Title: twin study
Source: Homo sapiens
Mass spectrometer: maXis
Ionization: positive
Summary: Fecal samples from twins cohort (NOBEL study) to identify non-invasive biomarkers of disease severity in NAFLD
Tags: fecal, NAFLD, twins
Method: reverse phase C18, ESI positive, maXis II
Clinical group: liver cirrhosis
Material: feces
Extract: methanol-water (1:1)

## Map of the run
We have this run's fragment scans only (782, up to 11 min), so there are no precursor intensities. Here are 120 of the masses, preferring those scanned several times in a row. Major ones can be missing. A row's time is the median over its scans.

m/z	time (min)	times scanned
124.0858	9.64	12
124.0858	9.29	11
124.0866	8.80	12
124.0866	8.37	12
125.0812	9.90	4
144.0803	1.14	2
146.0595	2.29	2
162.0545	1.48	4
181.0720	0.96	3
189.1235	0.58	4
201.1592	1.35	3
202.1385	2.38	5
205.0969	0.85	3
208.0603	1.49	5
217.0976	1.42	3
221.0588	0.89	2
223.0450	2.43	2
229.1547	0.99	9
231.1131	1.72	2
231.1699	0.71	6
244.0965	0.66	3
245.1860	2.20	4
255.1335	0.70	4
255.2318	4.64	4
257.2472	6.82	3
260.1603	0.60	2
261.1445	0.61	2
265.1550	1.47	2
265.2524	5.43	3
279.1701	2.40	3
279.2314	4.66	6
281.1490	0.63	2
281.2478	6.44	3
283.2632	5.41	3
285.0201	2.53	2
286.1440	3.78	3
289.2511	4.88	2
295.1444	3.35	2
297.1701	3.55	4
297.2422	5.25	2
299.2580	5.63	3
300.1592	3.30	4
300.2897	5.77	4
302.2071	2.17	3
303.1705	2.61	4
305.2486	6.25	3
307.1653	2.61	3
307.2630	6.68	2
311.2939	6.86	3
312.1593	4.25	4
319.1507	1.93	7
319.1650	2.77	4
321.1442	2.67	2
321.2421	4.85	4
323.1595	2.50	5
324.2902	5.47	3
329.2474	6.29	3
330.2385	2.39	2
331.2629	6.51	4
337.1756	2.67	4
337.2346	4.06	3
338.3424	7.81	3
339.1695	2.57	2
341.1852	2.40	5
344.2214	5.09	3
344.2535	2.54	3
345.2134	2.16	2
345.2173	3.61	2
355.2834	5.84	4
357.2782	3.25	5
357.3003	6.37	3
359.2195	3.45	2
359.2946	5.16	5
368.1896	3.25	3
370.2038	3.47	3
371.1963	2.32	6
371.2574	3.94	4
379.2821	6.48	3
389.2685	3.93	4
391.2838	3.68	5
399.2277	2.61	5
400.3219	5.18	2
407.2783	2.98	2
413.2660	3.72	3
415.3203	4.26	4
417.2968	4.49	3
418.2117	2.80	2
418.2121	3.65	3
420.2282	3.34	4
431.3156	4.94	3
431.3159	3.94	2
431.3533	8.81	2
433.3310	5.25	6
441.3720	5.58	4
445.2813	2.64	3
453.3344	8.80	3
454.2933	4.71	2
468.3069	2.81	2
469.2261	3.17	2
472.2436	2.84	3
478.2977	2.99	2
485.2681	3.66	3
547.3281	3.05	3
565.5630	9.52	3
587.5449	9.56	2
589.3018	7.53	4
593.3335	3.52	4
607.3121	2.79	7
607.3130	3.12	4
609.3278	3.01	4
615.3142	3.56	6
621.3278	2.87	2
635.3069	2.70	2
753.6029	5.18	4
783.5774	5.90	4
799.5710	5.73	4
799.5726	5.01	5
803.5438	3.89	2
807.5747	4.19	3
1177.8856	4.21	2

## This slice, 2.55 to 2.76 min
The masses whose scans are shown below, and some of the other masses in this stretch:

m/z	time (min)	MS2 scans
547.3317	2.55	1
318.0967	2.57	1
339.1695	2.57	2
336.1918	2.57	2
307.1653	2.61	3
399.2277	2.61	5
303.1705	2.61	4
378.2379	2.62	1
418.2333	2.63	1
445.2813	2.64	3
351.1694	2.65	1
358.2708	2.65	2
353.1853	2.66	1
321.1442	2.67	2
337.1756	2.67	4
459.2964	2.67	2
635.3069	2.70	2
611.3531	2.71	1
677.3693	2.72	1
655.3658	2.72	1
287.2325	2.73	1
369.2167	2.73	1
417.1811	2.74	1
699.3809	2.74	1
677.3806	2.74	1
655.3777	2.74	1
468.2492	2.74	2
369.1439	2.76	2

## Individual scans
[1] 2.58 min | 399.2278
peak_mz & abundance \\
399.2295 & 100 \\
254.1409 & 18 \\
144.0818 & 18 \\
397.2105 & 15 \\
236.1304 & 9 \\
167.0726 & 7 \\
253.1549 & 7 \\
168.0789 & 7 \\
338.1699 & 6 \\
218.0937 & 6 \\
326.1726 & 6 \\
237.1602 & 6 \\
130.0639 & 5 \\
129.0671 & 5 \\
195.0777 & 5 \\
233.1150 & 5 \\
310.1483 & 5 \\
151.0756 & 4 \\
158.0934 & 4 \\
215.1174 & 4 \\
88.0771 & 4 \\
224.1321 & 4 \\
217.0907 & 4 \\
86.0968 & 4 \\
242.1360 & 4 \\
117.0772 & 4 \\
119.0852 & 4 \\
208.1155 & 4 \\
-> Small ions: 151.0756 C9H11O2+, 130.0639 C9H8N+, 119.0852 C9H11+, 86.0968 C5H12N+. Often a marker: 130.0639 (indole methylene), 86.0968 (leucine or isoleucine immonium); isomers are possible. Formula: undetermined. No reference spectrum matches.

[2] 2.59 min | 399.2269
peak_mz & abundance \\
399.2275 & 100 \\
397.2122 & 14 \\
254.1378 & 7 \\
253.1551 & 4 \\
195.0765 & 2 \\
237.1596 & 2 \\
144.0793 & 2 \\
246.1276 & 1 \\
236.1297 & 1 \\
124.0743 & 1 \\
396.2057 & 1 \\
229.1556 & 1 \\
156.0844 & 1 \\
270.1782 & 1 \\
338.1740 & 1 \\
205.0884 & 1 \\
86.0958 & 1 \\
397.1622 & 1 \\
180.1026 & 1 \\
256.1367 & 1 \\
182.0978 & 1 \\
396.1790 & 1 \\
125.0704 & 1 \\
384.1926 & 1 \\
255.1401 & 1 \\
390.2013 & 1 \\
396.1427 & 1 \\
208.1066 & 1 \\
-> Small ions: 86.0958 C5H12N+. Formula: undetermined. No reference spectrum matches.

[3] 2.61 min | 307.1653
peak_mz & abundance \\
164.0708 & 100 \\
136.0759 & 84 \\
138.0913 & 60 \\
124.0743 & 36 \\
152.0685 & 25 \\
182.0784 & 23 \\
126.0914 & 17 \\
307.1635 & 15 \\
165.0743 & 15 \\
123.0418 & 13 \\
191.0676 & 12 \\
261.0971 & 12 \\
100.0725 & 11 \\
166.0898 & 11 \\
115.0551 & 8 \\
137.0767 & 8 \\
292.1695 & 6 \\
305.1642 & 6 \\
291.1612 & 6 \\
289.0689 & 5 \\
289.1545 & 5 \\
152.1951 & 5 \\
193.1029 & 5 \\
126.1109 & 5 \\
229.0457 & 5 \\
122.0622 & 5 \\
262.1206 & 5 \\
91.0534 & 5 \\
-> Ion formula probably C16H23N2O4+. A better scan would help confirm this.

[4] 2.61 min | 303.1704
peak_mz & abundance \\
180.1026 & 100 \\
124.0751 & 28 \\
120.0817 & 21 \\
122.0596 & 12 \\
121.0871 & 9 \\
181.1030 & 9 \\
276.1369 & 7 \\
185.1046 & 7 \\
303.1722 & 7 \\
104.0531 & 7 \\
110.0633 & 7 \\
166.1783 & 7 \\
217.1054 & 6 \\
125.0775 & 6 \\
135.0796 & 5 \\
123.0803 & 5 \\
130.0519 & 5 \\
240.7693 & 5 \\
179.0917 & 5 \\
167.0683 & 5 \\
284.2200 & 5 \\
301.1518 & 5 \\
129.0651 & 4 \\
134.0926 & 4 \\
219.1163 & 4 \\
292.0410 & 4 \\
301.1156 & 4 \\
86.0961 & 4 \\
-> Ion formula probably C17H23N2O3+. A better scan would help confirm this.

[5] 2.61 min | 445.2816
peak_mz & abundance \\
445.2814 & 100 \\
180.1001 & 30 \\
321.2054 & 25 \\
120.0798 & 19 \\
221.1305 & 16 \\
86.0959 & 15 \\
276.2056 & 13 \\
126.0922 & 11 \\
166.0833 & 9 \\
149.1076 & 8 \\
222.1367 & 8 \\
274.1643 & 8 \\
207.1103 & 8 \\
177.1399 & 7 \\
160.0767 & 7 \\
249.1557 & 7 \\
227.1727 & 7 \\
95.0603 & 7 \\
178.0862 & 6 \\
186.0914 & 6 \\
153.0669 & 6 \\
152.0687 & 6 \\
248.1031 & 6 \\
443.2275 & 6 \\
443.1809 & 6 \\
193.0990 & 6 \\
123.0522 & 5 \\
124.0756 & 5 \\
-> Small ions: 124.0756 C7H10NO+, 120.0798 C8H10N+, 95.0603 C5H7N2+, 86.0959 C5H12N+. Often a marker: 120.0798 (phenylalanine immonium), 86.0959 (leucine or isoleucine immonium); isomers are possible. Tentative formulas, best first: C22H42N2O5P+, score 0.25. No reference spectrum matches.

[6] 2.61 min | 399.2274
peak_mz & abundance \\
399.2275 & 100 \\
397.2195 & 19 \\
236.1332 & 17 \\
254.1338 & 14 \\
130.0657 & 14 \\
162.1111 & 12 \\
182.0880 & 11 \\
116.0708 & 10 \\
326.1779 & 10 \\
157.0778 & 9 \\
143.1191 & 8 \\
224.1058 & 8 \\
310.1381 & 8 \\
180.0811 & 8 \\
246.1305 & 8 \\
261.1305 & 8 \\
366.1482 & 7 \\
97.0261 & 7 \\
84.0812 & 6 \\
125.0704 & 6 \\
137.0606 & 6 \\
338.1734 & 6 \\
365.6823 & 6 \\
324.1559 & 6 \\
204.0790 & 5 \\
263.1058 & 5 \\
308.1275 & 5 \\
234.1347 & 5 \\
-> Small ions: 130.0657 C9H8N+, 116.0708 C5H10NO2+, 84.0812 C5H10N+. Often a marker: 130.0657 (indole methylene), 84.0812 (lysine or pipecolate immonium); isomers are possible. Formula: undetermined. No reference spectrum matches.

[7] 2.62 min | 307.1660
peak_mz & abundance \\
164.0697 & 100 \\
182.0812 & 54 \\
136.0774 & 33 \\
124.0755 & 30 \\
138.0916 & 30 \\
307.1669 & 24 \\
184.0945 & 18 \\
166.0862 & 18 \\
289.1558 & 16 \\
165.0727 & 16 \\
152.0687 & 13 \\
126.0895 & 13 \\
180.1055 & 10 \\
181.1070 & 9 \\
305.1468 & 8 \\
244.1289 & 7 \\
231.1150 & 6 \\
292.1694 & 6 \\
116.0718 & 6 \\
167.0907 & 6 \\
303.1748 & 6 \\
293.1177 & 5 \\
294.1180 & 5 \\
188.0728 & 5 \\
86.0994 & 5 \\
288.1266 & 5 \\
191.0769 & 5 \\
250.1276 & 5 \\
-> Losses from the precursor: H2O to 289.1558. Ion formula probably C16H23N2O4+. A better scan would help confirm this.

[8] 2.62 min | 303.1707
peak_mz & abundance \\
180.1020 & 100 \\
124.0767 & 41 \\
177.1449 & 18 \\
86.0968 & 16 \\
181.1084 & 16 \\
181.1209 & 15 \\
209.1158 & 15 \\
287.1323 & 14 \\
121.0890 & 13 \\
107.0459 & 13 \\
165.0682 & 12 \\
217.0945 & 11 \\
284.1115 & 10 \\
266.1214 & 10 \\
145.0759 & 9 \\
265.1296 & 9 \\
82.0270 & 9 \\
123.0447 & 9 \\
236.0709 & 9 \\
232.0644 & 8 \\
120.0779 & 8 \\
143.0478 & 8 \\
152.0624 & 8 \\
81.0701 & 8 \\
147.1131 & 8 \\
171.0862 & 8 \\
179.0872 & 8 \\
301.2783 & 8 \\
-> Ion formula probably C17H23N2O3+. A better scan would help confirm this.

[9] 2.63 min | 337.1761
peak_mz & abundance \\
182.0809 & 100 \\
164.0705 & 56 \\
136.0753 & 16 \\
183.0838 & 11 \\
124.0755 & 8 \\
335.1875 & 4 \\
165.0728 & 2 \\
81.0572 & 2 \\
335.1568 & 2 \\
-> Ion formula probably C17H25N2O5+. Another ion of the same compound would help confirm this.

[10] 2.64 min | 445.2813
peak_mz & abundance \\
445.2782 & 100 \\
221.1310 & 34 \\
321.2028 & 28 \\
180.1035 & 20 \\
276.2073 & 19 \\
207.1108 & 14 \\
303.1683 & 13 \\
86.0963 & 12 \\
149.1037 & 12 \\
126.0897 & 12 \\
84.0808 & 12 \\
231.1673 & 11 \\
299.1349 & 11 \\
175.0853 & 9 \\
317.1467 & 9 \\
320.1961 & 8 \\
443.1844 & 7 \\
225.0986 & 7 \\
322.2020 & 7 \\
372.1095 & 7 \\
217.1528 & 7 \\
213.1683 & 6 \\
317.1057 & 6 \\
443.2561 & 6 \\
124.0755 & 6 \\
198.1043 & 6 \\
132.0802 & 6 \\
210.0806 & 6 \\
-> Small ions: 132.0802 C9H10N+, 124.0755 C7H10NO+, 86.0963 C5H12N+, 84.0808 C5H10N+. Often a marker: 86.0963 (leucine or isoleucine immonium), 84.0808 (lysine or pipecolate immonium); isomers are possible. Formula: undetermined. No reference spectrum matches.

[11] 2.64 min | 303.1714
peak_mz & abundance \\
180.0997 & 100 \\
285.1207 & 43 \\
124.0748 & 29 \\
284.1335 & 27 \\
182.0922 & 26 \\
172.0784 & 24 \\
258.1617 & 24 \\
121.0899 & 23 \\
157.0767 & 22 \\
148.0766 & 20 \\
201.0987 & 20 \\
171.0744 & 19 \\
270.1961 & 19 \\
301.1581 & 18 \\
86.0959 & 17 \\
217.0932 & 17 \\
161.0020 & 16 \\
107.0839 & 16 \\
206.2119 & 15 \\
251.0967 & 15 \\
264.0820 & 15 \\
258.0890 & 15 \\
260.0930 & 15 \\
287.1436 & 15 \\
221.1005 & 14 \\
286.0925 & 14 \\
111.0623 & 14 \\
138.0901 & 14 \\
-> Ion formula probably C17H23N2O3+. A better scan would help confirm this. Much of the strong signal is not assigned to this ion.

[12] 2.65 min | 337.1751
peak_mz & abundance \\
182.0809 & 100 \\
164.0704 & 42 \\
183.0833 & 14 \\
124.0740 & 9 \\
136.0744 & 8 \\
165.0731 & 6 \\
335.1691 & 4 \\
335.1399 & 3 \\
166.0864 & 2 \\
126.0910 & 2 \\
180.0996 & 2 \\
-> Ion formula probably C17H25N2O5+. Another ion of the same compound would help confirm this.

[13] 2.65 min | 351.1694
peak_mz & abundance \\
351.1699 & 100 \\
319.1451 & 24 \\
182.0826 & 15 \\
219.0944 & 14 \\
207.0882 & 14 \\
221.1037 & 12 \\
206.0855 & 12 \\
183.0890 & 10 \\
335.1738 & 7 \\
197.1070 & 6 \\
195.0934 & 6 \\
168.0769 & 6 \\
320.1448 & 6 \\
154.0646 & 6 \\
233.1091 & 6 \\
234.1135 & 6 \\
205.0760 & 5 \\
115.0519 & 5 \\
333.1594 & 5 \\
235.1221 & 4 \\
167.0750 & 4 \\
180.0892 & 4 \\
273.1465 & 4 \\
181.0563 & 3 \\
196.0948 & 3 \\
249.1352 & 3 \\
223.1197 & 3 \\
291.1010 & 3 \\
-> Losses from the precursor: H2O to 333.1594. Peaks explained: 205.0760 C14H9N2+, 197.1070 C13H13N2+, 154.0646 C11H8N+. Ion formula probably C21H23N2O3+.

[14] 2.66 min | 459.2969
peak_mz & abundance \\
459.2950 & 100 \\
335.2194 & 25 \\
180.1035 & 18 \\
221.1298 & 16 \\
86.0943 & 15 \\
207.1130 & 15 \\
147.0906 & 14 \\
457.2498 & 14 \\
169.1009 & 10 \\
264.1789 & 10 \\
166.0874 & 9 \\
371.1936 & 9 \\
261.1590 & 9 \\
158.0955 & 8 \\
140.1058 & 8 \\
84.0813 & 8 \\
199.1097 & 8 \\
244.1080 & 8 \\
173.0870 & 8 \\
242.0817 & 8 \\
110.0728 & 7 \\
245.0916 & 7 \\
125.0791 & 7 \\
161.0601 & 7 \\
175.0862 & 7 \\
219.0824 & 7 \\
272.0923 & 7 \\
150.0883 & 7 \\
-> Small ions: 169.1009 C13H13+, 158.0955 C11H12N+, 147.0906 C9H11N2+, 84.0813 C5H10N+. Often a marker: 84.0813 (lysine or pipecolate immonium); isomers are possible. Formula: undetermined. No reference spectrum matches.

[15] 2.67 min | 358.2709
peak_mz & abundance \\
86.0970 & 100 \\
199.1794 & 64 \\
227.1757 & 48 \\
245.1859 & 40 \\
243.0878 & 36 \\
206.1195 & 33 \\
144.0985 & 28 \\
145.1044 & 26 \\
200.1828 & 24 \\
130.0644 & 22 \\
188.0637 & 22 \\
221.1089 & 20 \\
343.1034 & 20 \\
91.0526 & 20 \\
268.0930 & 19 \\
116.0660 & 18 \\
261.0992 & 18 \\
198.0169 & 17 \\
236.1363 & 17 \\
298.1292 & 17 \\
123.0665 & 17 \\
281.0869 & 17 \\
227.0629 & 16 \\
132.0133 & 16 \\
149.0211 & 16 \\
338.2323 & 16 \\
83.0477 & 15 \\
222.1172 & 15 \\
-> Ion formula probably C18H36N3O4+. A better scan would help confirm this. Much of the strong signal is not assigned to this ion.

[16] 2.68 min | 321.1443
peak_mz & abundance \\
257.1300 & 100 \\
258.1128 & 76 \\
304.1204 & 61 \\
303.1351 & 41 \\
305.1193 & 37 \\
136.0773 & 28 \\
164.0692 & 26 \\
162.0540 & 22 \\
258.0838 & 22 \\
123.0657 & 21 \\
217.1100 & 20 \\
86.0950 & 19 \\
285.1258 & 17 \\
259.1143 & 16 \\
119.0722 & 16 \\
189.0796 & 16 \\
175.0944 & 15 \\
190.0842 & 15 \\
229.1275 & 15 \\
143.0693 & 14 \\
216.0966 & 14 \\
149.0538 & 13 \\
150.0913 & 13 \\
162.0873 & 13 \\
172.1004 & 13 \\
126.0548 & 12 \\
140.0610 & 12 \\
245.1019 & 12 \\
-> Ion formula probably C16H21N2O5+. A better scan would help confirm this.

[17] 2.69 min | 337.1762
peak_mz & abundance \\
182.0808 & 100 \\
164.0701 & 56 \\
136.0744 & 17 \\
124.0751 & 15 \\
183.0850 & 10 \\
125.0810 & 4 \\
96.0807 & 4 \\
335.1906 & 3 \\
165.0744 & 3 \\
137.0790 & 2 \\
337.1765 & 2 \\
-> Ion formula probably C17H25N2O5+. Another ion of the same compound would help confirm this.

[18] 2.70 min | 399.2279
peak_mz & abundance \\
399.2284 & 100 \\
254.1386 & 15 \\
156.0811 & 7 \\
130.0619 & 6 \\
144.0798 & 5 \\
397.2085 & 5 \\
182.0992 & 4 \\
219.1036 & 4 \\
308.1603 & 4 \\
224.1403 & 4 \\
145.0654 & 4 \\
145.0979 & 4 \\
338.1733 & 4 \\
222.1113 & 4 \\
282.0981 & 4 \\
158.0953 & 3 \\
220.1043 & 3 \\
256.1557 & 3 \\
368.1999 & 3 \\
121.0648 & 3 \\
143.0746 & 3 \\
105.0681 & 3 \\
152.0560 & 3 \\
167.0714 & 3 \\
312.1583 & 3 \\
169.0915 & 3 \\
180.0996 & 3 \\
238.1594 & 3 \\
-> Assigned ions: 338.1733 C21H24NO3+, 254.1386 C13H20NO4+, 222.1113 C12H16NO3+, 158.0953 C11H12N+, 156.0811 C11H10N+, 144.0798 C10H10N+. Ion formula probably C23H31N2O4+.

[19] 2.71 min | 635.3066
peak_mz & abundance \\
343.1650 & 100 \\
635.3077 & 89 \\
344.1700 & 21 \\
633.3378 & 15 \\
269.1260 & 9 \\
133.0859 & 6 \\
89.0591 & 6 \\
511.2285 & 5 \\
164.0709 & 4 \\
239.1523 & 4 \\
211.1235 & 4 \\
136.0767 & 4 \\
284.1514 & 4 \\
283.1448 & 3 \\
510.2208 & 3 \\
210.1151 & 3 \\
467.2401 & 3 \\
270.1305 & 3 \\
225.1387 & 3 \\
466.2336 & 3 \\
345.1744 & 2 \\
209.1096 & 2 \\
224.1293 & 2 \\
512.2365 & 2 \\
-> Ion formula probably C34H43N4O8+. The call may need more than this one scan.

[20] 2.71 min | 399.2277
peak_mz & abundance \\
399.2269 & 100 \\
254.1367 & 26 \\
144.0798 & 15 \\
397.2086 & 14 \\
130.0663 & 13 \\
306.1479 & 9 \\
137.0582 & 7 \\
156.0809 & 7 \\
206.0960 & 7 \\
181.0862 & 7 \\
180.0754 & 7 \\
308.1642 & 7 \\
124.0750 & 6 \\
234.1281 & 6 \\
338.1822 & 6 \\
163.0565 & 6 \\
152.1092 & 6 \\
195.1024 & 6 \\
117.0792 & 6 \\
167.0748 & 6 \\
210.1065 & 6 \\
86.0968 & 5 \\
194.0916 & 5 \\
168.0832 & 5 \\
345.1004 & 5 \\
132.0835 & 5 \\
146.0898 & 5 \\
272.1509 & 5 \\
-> Losses from the precursor: C3H9NO2 to 308.1642. Assigned ions: 306.1479 C20H20NO2+, 254.1367 C13H20NO4+, 144.0798 C10H10N+. Ion formula probably C23H31N2O4+.

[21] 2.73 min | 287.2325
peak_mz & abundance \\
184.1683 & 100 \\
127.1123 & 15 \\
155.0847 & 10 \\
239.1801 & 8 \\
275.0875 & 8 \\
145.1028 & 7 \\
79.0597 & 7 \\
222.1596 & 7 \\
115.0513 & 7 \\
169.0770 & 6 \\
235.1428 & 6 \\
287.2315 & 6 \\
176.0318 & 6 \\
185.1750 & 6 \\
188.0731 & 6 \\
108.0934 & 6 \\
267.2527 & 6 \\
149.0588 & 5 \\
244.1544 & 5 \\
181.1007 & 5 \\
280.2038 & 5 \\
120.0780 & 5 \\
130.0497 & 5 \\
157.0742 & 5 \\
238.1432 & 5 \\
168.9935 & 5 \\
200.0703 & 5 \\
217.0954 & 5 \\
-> [M+H]+ of C15H30N2O3, probably carboxymethyl-dimethyl-[3-(octanoylamino)propyl]azanium, CCCCCCCC(=O)NCCC[N+](C)(C)CC(=O)[O-]. A better scan would help confirm this.
Structure candidates for C15H30N2O3 [M+H]+, most likely first:
  carboxymethyl-dimethyl-[3-(octanoylamino)propyl]azanium, CCCCCCCC(=O)NCCC[N+](C)(C)CC(=O)[O-] 77%
  something else 23%

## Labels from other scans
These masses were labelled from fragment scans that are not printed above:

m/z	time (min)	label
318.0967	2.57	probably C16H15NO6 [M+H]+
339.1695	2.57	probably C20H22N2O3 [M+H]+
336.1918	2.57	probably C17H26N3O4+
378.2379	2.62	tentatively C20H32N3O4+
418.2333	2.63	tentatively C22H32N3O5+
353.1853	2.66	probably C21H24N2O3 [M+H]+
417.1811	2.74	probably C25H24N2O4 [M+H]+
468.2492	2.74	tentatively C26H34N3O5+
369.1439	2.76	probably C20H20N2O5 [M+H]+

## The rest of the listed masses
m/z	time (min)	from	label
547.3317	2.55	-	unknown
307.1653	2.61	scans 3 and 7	tentatively C16H23N2O4+
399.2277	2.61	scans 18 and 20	tentatively C23H31N2O4+
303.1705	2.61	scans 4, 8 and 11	tentatively C17H23N2O3+
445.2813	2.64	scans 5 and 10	unknown
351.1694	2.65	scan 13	tentatively C21H23N2O3+
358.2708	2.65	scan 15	tentatively C18H36N3O4+ (the spectrum may be mixed)
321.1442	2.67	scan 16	tentatively C16H21N2O5+
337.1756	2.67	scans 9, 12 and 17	tentatively C17H25N2O5+
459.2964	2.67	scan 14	unknown
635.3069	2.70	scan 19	tentatively C34H43N4O8+
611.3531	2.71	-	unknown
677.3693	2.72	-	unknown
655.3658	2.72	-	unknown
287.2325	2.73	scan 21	likely carboxymethyl-dimethyl-[3-(octanoylamino)propyl]azanium, C15H30N2O3 [M+H]+, usually a lab contaminant
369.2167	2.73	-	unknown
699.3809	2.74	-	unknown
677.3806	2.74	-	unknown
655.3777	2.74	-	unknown